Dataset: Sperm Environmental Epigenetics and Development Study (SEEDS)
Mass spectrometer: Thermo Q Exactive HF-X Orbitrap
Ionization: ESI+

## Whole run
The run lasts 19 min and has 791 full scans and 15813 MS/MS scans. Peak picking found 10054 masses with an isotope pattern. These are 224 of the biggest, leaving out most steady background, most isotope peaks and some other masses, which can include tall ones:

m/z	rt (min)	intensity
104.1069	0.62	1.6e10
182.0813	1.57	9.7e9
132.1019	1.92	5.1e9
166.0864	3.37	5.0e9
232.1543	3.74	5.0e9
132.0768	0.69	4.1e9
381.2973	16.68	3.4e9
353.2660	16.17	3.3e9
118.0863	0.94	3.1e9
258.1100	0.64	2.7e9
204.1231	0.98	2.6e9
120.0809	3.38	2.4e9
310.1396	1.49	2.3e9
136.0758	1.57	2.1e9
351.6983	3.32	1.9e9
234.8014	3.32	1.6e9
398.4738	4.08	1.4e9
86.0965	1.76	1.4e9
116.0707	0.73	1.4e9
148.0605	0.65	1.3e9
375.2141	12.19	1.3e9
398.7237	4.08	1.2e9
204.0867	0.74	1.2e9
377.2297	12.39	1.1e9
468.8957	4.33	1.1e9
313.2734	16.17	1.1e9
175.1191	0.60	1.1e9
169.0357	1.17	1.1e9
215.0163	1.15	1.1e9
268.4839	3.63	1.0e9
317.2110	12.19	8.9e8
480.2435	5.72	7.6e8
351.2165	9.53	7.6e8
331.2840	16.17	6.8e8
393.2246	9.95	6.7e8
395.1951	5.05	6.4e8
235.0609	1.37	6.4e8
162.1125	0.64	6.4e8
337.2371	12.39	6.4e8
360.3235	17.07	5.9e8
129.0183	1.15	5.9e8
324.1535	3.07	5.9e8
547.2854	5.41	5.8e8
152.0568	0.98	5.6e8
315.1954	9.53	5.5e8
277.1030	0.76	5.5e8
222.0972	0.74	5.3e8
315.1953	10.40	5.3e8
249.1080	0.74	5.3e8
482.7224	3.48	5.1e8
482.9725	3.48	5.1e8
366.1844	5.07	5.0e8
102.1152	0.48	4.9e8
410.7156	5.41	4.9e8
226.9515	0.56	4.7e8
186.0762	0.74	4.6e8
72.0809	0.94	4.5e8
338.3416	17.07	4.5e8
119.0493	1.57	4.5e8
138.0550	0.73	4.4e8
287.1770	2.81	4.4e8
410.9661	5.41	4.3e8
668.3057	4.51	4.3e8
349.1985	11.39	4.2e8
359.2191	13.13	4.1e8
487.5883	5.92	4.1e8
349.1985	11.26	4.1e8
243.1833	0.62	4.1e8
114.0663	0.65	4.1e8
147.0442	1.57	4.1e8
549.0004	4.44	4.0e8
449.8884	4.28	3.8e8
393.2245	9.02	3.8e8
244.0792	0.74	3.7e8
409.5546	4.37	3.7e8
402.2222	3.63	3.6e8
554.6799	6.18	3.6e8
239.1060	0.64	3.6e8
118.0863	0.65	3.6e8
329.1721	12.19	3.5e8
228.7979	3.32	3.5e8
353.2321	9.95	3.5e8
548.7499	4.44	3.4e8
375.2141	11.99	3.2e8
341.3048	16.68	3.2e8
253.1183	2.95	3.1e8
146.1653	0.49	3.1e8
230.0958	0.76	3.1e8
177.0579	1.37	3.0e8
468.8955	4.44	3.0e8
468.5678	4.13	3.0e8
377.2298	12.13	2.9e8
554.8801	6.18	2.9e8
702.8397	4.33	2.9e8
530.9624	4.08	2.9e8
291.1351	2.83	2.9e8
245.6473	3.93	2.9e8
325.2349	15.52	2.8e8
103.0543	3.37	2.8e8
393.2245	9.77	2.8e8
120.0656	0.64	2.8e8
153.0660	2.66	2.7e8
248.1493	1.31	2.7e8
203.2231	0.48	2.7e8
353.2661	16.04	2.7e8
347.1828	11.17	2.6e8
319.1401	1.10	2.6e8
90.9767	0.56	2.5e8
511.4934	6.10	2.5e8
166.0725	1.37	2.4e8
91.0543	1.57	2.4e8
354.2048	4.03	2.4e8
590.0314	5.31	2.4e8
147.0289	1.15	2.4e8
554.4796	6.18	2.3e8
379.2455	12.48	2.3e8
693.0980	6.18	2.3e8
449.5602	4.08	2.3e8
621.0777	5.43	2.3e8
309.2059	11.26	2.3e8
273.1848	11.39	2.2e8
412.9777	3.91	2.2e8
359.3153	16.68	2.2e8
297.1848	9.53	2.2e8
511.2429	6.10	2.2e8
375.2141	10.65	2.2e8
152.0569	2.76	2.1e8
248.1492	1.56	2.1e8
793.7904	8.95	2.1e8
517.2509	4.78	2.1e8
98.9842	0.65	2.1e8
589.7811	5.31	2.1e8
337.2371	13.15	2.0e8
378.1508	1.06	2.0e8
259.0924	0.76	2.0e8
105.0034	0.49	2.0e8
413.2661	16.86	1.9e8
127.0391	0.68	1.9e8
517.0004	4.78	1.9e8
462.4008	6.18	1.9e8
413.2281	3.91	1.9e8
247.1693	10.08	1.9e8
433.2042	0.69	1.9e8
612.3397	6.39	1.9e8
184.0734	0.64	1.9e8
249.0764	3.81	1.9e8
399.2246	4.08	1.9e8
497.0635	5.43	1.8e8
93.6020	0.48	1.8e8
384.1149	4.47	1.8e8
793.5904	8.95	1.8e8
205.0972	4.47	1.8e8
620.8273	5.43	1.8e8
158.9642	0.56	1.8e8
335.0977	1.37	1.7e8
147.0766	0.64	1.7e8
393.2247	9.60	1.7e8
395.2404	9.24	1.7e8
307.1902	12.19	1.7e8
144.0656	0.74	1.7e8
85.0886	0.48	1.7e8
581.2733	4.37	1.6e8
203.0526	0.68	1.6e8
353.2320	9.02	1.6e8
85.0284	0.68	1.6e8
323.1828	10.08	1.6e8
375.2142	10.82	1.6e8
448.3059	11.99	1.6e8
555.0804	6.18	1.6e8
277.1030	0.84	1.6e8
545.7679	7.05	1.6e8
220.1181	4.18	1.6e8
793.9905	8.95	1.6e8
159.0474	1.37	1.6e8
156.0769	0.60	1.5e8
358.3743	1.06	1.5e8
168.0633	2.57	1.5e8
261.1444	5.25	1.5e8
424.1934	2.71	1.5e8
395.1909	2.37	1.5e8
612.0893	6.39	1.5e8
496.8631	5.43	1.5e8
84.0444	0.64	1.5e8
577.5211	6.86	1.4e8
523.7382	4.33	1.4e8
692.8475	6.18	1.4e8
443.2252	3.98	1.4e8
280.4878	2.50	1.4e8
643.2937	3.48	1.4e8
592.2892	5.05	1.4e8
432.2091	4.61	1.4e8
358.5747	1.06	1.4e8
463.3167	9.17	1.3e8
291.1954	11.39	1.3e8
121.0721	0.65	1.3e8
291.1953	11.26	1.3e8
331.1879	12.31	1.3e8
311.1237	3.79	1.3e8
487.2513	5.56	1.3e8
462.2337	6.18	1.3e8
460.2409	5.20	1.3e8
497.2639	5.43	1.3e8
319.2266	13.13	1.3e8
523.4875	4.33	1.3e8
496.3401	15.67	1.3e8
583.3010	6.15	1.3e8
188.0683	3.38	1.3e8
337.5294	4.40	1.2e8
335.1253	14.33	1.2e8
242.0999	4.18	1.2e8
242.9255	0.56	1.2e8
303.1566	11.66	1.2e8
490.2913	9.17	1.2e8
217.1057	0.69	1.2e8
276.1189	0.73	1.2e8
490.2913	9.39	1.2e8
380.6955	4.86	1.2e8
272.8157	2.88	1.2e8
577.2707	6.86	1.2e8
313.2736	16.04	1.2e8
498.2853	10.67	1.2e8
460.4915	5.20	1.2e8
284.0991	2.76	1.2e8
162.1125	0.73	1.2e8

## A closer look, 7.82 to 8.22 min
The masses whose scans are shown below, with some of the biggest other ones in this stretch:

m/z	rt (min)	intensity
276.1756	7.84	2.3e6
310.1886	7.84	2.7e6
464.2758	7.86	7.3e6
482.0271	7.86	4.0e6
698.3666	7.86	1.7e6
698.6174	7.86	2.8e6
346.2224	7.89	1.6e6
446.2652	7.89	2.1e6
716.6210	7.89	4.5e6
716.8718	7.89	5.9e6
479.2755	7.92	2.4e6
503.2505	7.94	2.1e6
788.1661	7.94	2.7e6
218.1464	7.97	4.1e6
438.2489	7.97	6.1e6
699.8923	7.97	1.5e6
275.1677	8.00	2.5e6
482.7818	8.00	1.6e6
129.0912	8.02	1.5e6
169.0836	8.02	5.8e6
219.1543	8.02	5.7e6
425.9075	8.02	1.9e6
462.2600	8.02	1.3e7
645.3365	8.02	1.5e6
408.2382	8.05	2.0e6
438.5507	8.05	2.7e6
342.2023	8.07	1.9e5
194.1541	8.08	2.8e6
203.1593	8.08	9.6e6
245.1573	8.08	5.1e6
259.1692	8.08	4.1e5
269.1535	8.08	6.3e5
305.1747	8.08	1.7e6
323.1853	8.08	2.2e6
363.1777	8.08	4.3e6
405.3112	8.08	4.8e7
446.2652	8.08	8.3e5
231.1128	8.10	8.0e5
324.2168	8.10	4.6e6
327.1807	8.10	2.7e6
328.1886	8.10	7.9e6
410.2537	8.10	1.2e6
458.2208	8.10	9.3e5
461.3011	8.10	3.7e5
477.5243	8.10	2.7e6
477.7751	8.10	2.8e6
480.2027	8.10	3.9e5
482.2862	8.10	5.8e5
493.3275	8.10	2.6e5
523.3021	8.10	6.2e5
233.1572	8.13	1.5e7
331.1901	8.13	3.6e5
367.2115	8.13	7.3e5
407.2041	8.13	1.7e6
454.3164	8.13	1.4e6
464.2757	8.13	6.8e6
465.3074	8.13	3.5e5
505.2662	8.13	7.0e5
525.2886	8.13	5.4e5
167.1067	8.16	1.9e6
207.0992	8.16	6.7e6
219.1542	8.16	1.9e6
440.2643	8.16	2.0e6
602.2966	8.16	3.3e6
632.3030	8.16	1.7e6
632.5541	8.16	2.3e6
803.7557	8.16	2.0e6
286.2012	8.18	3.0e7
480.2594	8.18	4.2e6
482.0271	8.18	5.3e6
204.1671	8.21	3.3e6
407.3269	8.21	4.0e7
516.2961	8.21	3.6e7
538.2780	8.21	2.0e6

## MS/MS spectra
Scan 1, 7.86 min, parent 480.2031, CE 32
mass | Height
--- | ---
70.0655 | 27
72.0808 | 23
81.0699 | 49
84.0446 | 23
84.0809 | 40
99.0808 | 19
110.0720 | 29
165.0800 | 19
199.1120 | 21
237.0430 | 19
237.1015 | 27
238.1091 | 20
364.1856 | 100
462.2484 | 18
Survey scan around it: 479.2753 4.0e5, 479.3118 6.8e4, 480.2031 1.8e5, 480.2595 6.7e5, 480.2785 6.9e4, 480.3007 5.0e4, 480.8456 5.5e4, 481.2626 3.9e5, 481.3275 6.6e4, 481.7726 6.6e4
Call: Low-mass fragments fit 99.0808 C6H11O+, 84.0809 C5H10N+, 84.0446 C4H6NO+, 81.0699 C6H9+, 72.0808 C4H10N+, 70.0655 C4H8N+. Possible markers: 84.0809 (lysine or pipecolate immonium), 84.0446 (glutamate or glutamine fragment), 70.0655 (proline immonium). The spectrum may be mixed.

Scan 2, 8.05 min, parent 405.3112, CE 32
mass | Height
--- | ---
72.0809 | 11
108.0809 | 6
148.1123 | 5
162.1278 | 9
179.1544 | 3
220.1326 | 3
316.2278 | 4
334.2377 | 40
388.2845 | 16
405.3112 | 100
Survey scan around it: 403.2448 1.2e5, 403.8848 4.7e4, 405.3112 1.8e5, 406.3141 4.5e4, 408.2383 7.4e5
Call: Composition C24H41N2O3+; not identified further.
Peak formulas, by exact mass:
72.0809 C4H10N+
108.0809 C7H10N+
148.1123 C10H14N+
162.1278 C11H16N+
179.1544 C11H19N2+
220.1326 C13H18NO2+
316.2278 C20H30NO2+
334.2377 C20H32NO3+
388.2845 C24H38NO3+
405.3112 C24H41N2O3+ precursor

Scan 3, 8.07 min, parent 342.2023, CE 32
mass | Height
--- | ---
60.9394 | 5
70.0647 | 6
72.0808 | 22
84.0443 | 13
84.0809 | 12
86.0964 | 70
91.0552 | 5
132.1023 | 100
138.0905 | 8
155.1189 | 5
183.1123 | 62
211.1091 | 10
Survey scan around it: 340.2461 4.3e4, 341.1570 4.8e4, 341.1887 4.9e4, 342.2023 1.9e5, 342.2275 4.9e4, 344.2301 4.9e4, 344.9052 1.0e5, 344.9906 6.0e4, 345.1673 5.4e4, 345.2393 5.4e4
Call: Ion C16H28N3O5+, likely [M+H]+ of C16H27N3O5; structure open. Likely class: Carboxylic acids and derivatives.
Peak formulas, by exact mass:
70.0647 C4H8N+
72.0808 C4H10N+
84.0443 C4H6NO+
84.0809 C5H10N+
86.0964 C5H12N+
91.0552 C7H7+
132.1023 C6H14NO2+
138.0905 C8H12NO+
155.1189 C8H15N2O+
183.1123 C9H15N2O2+
Ranked candidates for C16H27N3O5 [M+H]+:
CC(C)CC(NC(=O)C(NC(=O)C1CCC(=O)N1)C(C)C)C(=O)O (in silico): 9%
CCC(C)C(NC(=O)C(NC(=O)C1CCC(=O)N1)C(C)C)C(=O)O (in silico): 4%
not listed: 87%

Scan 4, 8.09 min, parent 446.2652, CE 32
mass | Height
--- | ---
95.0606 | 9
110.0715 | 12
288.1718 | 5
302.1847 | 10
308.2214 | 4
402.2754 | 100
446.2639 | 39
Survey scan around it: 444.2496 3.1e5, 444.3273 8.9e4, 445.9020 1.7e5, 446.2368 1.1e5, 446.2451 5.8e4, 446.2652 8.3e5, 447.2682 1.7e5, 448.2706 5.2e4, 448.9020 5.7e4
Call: Tentative composition C24H36N3O5+.
Peak formulas, by exact mass:
95.0606 C5H7N2+
110.0715 C5H8N3+
288.1718 C16H22N3O2+
308.2214 C18H30NO3+
402.2754 C23H36N3O3+
446.2639 C24H36N3O5+ precursor

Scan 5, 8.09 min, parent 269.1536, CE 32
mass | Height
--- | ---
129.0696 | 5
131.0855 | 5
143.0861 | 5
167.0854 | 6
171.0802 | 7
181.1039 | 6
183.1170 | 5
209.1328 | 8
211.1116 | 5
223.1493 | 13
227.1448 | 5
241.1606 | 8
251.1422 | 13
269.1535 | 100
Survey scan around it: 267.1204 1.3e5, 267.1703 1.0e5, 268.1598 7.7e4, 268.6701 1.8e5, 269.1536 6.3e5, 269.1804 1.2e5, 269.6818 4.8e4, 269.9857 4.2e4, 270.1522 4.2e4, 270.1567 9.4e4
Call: Composition C18H21O2+; not identified further.
Peak formulas, by exact mass:
129.0696 C10H9+
131.0855 C10H11+
143.0861 C11H11+
167.0854 C13H11+
171.0802 C12H11O+
183.1170 C14H15+
209.1328 C16H17+
211.1116 C15H15O+
223.1493 C17H19+
269.1535 C18H21O2+ precursor

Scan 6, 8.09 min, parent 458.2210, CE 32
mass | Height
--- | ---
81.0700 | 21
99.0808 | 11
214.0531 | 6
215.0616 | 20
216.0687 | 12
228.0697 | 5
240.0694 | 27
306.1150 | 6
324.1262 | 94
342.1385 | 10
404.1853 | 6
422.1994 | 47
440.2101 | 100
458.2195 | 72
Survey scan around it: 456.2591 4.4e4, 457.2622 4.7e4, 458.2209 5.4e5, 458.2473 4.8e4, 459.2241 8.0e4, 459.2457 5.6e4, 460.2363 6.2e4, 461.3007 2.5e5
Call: Tentative composition C22H36NO7S+. This scan alone may not settle the call.
Peak formulas, by exact mass:
81.0700 C6H9+
99.0808 C6H11O+
214.0531 C9H12NO3S+
215.0616 C9H13NO3S+•
216.0687 C9H14NO3S+
228.0697 C10H14NO3S+
240.0694 C11H14NO3S+
324.1262 C16H22NO4S+
342.1385 C16H24NO5S+
422.1994 C22H32NO5S+
440.2101 C22H34NO6S+
458.2195 C22H36NO7S+ precursor

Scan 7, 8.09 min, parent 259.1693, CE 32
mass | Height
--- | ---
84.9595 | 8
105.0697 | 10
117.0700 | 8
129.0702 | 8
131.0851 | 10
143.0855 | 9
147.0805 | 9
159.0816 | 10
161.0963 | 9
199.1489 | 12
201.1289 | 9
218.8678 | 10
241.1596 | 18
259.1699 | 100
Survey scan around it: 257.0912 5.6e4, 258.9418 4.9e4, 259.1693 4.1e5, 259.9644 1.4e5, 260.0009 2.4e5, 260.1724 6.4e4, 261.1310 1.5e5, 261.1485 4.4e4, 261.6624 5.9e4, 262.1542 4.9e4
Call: Composition C17H23O2+; not identified further.
Peak formulas, by exact mass:
105.0697 C8H9+
117.0700 C9H9+
129.0702 C10H9+
131.0851 C10H11+
143.0855 C11H11+
147.0805 C10H11O+
159.0816 C11H11O+
161.0963 C11H13O+
199.1489 C15H19+
241.1596 C17H21O+
259.1699 C17H23O2+ precursor

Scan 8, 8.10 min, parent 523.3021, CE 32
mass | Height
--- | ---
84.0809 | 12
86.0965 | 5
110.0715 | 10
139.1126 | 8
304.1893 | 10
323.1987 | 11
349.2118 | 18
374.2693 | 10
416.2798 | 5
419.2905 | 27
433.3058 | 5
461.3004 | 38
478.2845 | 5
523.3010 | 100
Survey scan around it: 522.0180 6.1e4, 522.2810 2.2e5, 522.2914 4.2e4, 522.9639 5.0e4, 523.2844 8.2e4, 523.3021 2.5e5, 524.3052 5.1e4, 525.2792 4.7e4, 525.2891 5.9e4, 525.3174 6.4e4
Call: Ranked ion formulas (unconfirmed): C28H39N6O4+ 0.10. Low-mass fragments fit 110.0715 C5H8N3+, 86.0965 C5H12N+, 84.0809 C5H10N+. Possible markers: 110.0715 (histidine immonium), 84.0809 (lysine or pipecolate immonium).

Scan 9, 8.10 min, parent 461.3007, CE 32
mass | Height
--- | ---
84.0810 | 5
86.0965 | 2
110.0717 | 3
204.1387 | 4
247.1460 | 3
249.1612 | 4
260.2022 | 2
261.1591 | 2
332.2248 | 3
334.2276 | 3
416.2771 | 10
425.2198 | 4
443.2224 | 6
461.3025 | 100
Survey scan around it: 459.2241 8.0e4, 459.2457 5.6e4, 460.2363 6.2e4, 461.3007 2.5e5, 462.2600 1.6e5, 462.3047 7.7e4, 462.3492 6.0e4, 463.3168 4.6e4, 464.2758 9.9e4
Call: Tentative composition C26H41N2O5+. This scan alone may not settle the call.

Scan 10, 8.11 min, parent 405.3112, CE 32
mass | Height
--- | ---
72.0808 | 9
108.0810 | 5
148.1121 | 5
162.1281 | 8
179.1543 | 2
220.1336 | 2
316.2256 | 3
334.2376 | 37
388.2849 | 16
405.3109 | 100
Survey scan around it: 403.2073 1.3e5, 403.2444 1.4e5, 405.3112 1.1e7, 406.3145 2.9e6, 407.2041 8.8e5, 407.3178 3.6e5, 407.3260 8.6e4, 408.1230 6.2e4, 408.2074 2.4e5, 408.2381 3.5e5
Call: Composition C24H41N2O3+; not identified further.
Peak formulas, by exact mass:
72.0808 C4H10N+
108.0810 C7H10N+
148.1121 C10H14N+
162.1281 C11H16N+
179.1543 C11H19N2+
220.1336 C13H18NO2+
334.2376 C20H32NO3+
388.2849 C24H38NO3+
405.3109 C24H41N2O3+ precursor

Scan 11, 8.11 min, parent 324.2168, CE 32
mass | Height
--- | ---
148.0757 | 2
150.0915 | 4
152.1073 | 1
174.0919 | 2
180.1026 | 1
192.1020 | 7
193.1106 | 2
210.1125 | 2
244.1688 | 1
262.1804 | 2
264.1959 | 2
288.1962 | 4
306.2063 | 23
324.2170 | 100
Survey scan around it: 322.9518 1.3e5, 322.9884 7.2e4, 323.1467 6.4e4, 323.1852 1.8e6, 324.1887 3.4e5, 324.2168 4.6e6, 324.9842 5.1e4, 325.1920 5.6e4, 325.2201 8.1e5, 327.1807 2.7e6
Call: Composition C18H30NO4+; not identified further.
Peak formulas, by exact mass:
148.0757 C9H10NO+
150.0915 C9H12NO+
152.1073 C9H14NO+
174.0919 C11H12NO+
180.1026 C10H14NO2+
192.1020 C11H14NO2+
210.1125 C11H16NO3+
262.1804 C16H24NO2+
264.1959 C16H26NO2+
288.1962 C18H26NO2+
306.2063 C18H28NO3+
324.2170 C18H30NO4+ precursor

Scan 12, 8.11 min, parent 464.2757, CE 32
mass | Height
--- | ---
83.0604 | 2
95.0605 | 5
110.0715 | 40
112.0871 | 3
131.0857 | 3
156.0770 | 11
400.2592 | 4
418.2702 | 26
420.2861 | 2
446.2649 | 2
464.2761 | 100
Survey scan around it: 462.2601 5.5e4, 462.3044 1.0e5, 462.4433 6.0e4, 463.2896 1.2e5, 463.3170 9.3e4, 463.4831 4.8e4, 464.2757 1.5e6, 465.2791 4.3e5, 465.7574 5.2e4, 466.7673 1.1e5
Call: Composition C24H38N3O6+; not identified further. Likely class: Carboxylic acids and derivatives.
Peak formulas, by exact mass:
83.0604 C4H7N2+
95.0605 C5H7N2+
110.0715 C5H8N3+
112.0871 C5H10N3+
131.0857 C10H11+
156.0770 C6H10N3O2+
400.2592 C23H34N3O3+
418.2702 C23H36N3O4+
420.2861 C23H38N3O4+
446.2649 C24H36N3O5+
464.2761 C24H38N3O6+ precursor

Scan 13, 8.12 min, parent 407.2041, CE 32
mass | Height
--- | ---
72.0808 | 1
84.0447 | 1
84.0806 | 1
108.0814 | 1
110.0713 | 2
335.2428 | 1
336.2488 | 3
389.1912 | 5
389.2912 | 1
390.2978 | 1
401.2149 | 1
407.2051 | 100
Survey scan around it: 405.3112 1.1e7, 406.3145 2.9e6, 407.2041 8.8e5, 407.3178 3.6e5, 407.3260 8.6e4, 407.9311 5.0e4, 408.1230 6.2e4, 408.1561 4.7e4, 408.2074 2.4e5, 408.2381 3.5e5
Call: Low-mass fragments fit 110.0713 C5H8N3+, 108.0814 C7H10N+, 84.0806 C5H10N+, 84.0447 C4H6NO+, 72.0808 C4H10N+. Possible markers: 110.0713 (histidine immonium), 84.0806 (lysine or pipecolate immonium).

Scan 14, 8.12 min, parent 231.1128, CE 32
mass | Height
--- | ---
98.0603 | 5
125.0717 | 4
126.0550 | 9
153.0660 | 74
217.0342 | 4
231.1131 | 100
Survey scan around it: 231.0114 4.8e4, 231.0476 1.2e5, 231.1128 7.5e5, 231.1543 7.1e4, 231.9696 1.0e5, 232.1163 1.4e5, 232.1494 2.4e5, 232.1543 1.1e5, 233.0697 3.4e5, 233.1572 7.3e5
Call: Ion C13H15N2O2+, likely [M+H]+ of C13H14N2O2; structure open.
Peak formulas, by exact mass:
98.0603 C5H8NO+
125.0717 C6H9N2O+
126.0550 C6H8NO2+
153.0660 C7H9N2O2+
231.1131 C13H15N2O2+ precursor

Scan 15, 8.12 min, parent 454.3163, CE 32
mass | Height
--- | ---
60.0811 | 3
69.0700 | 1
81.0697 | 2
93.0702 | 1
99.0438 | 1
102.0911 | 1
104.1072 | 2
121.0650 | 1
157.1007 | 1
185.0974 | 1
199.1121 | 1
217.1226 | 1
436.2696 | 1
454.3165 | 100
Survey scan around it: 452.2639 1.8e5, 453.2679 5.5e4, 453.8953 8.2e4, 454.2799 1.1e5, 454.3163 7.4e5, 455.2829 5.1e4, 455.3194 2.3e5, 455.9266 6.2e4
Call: Ion C25H44NO6+, likely [M]+ of C25H44NO6; structure open.
Peak formulas, by exact mass:
60.0811 C3H10N+
69.0700 C5H9+
81.0697 C6H9+
93.0702 C7H9+
99.0438 C5H7O2+
102.0911 C5H12NO+
104.1072 C5H14NO+
121.0650 C8H9O+
157.1007 C12H13+
199.1121 C14H15O+
217.1226 C14H17O2+
454.3165 C25H44NO6+ precursor

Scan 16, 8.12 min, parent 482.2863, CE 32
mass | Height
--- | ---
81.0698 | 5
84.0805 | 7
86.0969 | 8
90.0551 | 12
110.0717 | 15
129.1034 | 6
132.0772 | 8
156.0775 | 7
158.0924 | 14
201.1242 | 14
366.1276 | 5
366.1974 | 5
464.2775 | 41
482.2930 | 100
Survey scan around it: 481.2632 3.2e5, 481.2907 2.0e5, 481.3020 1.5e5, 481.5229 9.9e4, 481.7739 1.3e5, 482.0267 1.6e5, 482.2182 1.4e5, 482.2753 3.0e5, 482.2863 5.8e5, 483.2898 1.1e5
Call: Ranked ion formulas (unconfirmed): C24H40N3O7+ 0.76. The first would be C24H39N3O7 as [M+H]+. Under C24H40N3O7+: assigned product ions: 464.2775 C24H38N3O6+, 201.1242 C9H17N2O3+, 158.0924 C6H12N3O2+, 156.0775 C6H10N3O2+, 132.0772 C4H10N3O2+, 110.0717 C5H8N3+, 90.0551 C3H8NO2+, 86.0969 C5H12N+, 84.0805 C5H10N+, 81.0698 C6H9+. The spectrum may be mixed.

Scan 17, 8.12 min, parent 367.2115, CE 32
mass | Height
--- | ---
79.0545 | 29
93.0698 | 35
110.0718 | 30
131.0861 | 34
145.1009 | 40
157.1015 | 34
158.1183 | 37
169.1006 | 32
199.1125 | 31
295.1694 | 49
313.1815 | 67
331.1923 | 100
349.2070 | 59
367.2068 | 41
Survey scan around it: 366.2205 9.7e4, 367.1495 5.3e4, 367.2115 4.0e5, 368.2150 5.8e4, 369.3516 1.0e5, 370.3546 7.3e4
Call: Tentative composition C20H31O6+.
Peak formulas, by exact mass:
79.0545 C6H7+
93.0698 C7H9+
131.0861 C10H11+
145.1009 C11H13+
157.1015 C12H13+
169.1006 C13H13+
199.1125 C14H15O+
295.1694 C20H23O2+

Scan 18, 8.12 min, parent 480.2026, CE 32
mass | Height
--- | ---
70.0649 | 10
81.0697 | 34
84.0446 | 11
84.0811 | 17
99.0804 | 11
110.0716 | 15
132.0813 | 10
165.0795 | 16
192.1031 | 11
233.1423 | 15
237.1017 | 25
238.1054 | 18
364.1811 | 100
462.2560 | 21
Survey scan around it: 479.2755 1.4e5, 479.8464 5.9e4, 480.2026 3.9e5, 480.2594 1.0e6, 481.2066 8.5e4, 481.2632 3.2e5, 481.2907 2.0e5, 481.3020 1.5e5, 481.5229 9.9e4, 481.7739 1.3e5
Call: Tentative composition C22H35NNaO7S+. This ion alone may not settle the call. The spectrum may be mixed.

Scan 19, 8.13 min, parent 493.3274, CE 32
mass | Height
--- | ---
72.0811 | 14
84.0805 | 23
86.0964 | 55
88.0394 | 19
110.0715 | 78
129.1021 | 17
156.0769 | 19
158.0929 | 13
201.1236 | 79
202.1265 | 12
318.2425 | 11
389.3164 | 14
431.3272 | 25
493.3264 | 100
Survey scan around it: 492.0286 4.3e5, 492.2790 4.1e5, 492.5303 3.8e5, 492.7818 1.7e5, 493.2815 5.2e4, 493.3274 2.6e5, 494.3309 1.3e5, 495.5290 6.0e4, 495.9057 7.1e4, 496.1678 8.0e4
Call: Low-mass fragments fit 158.0929 C6H12N3O2+, 156.0769 C6H10N3O2+, 129.1021 C6H13N2O+, 110.0715 C5H8N3+, 88.0394 C3H6NO2+, 86.0964 C5H12N+, 84.0805 C5H10N+, 72.0811 C4H10N+. Possible markers: 110.0715 (histidine immonium), 86.0964 (leucine or isoleucine immonium), 84.0805 (lysine or pipecolate immonium). The spectrum may be mixed.

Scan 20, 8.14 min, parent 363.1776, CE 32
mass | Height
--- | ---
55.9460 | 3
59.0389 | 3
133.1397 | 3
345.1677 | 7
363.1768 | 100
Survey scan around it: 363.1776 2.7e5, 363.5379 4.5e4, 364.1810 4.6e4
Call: Tentative composition C18H28NaO6+.

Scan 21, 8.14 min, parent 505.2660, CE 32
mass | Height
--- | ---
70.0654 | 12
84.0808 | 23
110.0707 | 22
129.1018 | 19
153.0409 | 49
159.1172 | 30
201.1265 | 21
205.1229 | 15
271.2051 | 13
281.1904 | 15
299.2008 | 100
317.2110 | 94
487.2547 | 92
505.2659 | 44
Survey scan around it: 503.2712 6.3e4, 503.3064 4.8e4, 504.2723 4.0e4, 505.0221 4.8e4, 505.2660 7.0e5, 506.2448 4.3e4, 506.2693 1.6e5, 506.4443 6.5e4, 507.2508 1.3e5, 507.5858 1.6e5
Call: Ion C25H37N4O7+, likely [M+H]+ of C25H36N4O7; structure open. This scan alone may not settle the call.
Peak formulas, by exact mass:
70.0654 C4H8N+
84.0808 C5H10N+
110.0707 C5H8N3+
129.1018 C6H13N2O+
153.0409 C5H5N4O2+
159.1172 C12H15+
201.1265 C12H15N3+•
205.1229 C13H17O2+
271.2051 C19H27O+
281.1904 C20H25O+
299.2008 C20H27O2+
317.2110 C20H29O3+
487.2547 C25H35N4O6+
505.2659 C25H37N4O7+ precursor

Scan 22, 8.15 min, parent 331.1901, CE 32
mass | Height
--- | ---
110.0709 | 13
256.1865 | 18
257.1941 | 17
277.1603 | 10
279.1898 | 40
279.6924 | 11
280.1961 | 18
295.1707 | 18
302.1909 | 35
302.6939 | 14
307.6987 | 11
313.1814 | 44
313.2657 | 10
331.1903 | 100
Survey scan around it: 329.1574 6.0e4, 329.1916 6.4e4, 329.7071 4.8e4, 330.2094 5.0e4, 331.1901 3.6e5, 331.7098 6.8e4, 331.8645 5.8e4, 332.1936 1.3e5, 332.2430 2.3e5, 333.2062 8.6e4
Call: Low-mass fragments fit 110.0709 C5H8N3+. Possible markers: 110.0709 (histidine immonium).

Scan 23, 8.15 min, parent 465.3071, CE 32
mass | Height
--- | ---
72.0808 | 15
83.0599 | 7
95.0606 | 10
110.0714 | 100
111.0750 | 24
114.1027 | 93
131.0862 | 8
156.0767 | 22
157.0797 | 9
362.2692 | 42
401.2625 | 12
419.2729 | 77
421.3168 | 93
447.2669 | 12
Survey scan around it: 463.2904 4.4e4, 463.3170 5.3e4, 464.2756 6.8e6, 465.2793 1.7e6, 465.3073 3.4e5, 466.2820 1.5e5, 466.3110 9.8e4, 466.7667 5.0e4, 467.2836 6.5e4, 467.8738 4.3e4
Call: Tentative composition C24H41N4O5+. The spectrum may be mixed.
Peak formulas, by exact mass:
72.0808 C4H10N+
83.0599 C4H7N2+
95.0606 C5H7N2+
110.0714 C5H8N3+
114.1027 C5H12N3+
131.0862 C10H11+
156.0767 C6H10N3O2+
362.2692 C22H36NO3+
421.3168 C23H41N4O3+

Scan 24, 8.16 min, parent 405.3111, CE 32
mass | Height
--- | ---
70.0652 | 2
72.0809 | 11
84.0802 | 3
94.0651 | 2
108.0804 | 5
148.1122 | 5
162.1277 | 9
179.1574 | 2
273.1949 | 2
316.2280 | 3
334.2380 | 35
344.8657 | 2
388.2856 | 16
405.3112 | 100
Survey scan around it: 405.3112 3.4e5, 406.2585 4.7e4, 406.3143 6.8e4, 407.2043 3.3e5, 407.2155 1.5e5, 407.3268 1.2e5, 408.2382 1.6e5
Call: Composition C24H41N2O3+; not identified further.
Peak formulas, by exact mass:
70.0652 C4H8N+
72.0809 C4H10N+
84.0802 C5H10N+
94.0651 C6H8N+
108.0804 C7H10N+
148.1122 C10H14N+
162.1277 C11H16N+
316.2280 C20H30NO2+
334.2380 C20H32NO3+
388.2856 C24H38NO3+
405.3112 C24H41N2O3+ precursor

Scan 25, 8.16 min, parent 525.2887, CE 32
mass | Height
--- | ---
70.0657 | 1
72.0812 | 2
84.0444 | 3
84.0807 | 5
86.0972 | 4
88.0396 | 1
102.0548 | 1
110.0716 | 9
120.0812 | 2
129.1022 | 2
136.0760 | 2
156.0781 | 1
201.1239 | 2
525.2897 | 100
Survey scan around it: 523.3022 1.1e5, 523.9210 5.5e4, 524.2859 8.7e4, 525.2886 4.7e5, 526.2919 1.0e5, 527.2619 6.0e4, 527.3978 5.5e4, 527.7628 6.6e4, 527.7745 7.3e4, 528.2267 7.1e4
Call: Low-mass fragments fit 136.0760 C8H10NO+, 129.1022 C6H13N2O+, 120.0812 C8H10N+, 110.0716 C5H8N3+, 102.0548 C4H8NO2+, 88.0396 C3H6NO2+, 84.0807 C5H10N+, 84.0444 C4H6NO+, 72.0812 C4H10N+, 70.0657 C4H8N+. Possible markers: 136.0760 (tyrosine immonium), 120.0812 (phenylalanine immonium), 110.0716 (histidine immonium).

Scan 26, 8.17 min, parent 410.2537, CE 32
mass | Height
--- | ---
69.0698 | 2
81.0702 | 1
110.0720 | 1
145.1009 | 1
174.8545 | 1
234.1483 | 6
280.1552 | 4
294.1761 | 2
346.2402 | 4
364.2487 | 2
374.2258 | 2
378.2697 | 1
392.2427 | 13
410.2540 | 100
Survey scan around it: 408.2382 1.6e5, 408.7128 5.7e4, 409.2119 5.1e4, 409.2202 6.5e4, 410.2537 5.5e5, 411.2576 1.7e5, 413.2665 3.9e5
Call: Composition C22H36NO6+; not identified further.
Peak formulas, by exact mass:
69.0698 C5H9+
81.0702 C6H9+
145.1009 C11H13+
234.1483 C14H20NO2+
280.1552 C15H22NO4+
364.2487 C21H34NO4+
392.2427 C22H34NO5+
410.2540 C22H36NO6+ precursor

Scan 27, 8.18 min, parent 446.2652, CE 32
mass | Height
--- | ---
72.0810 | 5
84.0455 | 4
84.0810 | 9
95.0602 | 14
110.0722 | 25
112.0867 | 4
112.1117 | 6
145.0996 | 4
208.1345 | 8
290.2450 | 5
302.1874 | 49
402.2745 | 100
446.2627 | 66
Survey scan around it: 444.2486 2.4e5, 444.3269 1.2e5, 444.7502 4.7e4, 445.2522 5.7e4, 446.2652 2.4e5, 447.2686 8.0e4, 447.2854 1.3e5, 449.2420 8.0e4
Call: Ranked ion formulas (unconfirmed): C24H36N3O5+ 0.67. The first would be C24H35N3O5 as [M+H]+. Under C24H36N3O5+: assigned product ions: 402.2745 C23H36N3O3+, 302.1874 C17H24N3O2+, 112.1117 C7H14N+, 112.0867 C5H10N3+, 110.0722 C5H8N3+, 95.0602 C5H7N2+, 84.0810 C5H10N+, 84.0455 C4H6NO+, 72.0810 C4H10N+. Losses from the precursor: CO2 to 402.2745.

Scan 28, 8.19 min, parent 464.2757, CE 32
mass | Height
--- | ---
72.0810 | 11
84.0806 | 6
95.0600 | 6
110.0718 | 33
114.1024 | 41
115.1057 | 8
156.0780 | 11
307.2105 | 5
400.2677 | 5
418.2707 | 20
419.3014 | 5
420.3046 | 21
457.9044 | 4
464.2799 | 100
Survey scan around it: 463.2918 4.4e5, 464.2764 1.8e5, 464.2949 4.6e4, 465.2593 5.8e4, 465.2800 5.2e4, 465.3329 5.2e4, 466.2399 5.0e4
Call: Losses from the precursor: CH2O2 to 418.2707. Low-mass fragments fit 114.1024 C5H12N3+, 110.0718 C5H8N3+, 95.0600 C5H7N2+, 84.0806 C5H10N+, 72.0810 C4H10N+. Possible markers: 110.0718 (histidine immonium).

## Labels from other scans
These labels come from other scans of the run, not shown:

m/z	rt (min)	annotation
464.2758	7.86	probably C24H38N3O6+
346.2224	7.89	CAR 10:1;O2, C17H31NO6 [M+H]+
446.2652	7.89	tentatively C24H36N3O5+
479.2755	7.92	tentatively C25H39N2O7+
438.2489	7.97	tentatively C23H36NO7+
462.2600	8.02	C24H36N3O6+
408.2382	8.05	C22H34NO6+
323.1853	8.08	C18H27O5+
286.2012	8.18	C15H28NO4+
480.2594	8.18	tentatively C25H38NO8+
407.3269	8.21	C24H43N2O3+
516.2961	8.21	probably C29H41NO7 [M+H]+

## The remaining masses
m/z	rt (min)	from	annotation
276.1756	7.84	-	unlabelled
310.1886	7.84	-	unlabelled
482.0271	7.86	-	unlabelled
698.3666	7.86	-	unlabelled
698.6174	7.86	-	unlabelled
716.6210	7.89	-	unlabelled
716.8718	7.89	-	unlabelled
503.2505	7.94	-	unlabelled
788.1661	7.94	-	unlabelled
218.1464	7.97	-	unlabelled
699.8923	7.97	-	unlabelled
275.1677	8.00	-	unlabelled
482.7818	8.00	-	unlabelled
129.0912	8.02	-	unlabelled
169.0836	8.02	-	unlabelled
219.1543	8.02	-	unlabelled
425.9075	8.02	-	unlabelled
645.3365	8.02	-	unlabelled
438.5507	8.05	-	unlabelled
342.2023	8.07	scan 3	probably C16H27N3O5 [M+H]+
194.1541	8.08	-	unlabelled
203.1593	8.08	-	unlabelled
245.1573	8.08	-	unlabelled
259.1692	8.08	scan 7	C17H23O2+
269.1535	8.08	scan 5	C18H21O2+
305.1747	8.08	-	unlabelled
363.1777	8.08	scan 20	tentatively C18H28NaO6+
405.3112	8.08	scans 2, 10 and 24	C24H41N2O3+
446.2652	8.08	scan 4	tentatively C24H36N3O5+
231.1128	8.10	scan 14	probably C13H14N2O2 [M+H]+
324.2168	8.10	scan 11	C18H30NO4+
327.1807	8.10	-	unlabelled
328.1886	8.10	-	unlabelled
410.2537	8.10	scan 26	C22H36NO6+
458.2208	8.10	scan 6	tentatively C22H36NO7S+
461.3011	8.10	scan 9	tentatively C26H41N2O5+
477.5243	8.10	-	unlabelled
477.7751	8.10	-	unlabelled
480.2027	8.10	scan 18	tentatively C22H35NNaO7S+ (the spectrum may be mixed)
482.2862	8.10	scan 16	unlabelled
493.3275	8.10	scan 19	unlabelled
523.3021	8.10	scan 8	unlabelled
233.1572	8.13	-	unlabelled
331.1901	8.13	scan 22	unlabelled
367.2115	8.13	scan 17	tentatively C20H31O6+
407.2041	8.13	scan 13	unlabelled
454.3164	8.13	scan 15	probably C25H44NO6 [M]+
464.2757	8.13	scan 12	C24H38N3O6+
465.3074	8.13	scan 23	tentatively C24H41N4O5+ (the spectrum may be mixed)
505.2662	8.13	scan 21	probably C25H36N4O7 [M+H]+
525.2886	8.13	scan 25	unlabelled
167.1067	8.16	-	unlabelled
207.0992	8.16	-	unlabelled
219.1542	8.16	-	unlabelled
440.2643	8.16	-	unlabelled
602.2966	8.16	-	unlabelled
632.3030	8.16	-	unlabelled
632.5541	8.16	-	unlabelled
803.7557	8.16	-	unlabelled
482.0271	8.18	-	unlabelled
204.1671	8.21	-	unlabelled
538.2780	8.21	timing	probably [M+Na]+ of the molecule that gives 516.2961 (C29H41NO7)

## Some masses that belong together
- At 8.21 min, 2 masses probably come from one molecule, C29H41NO7: 516.2961 [M+H]+ and 538.2780 [M+Na]+.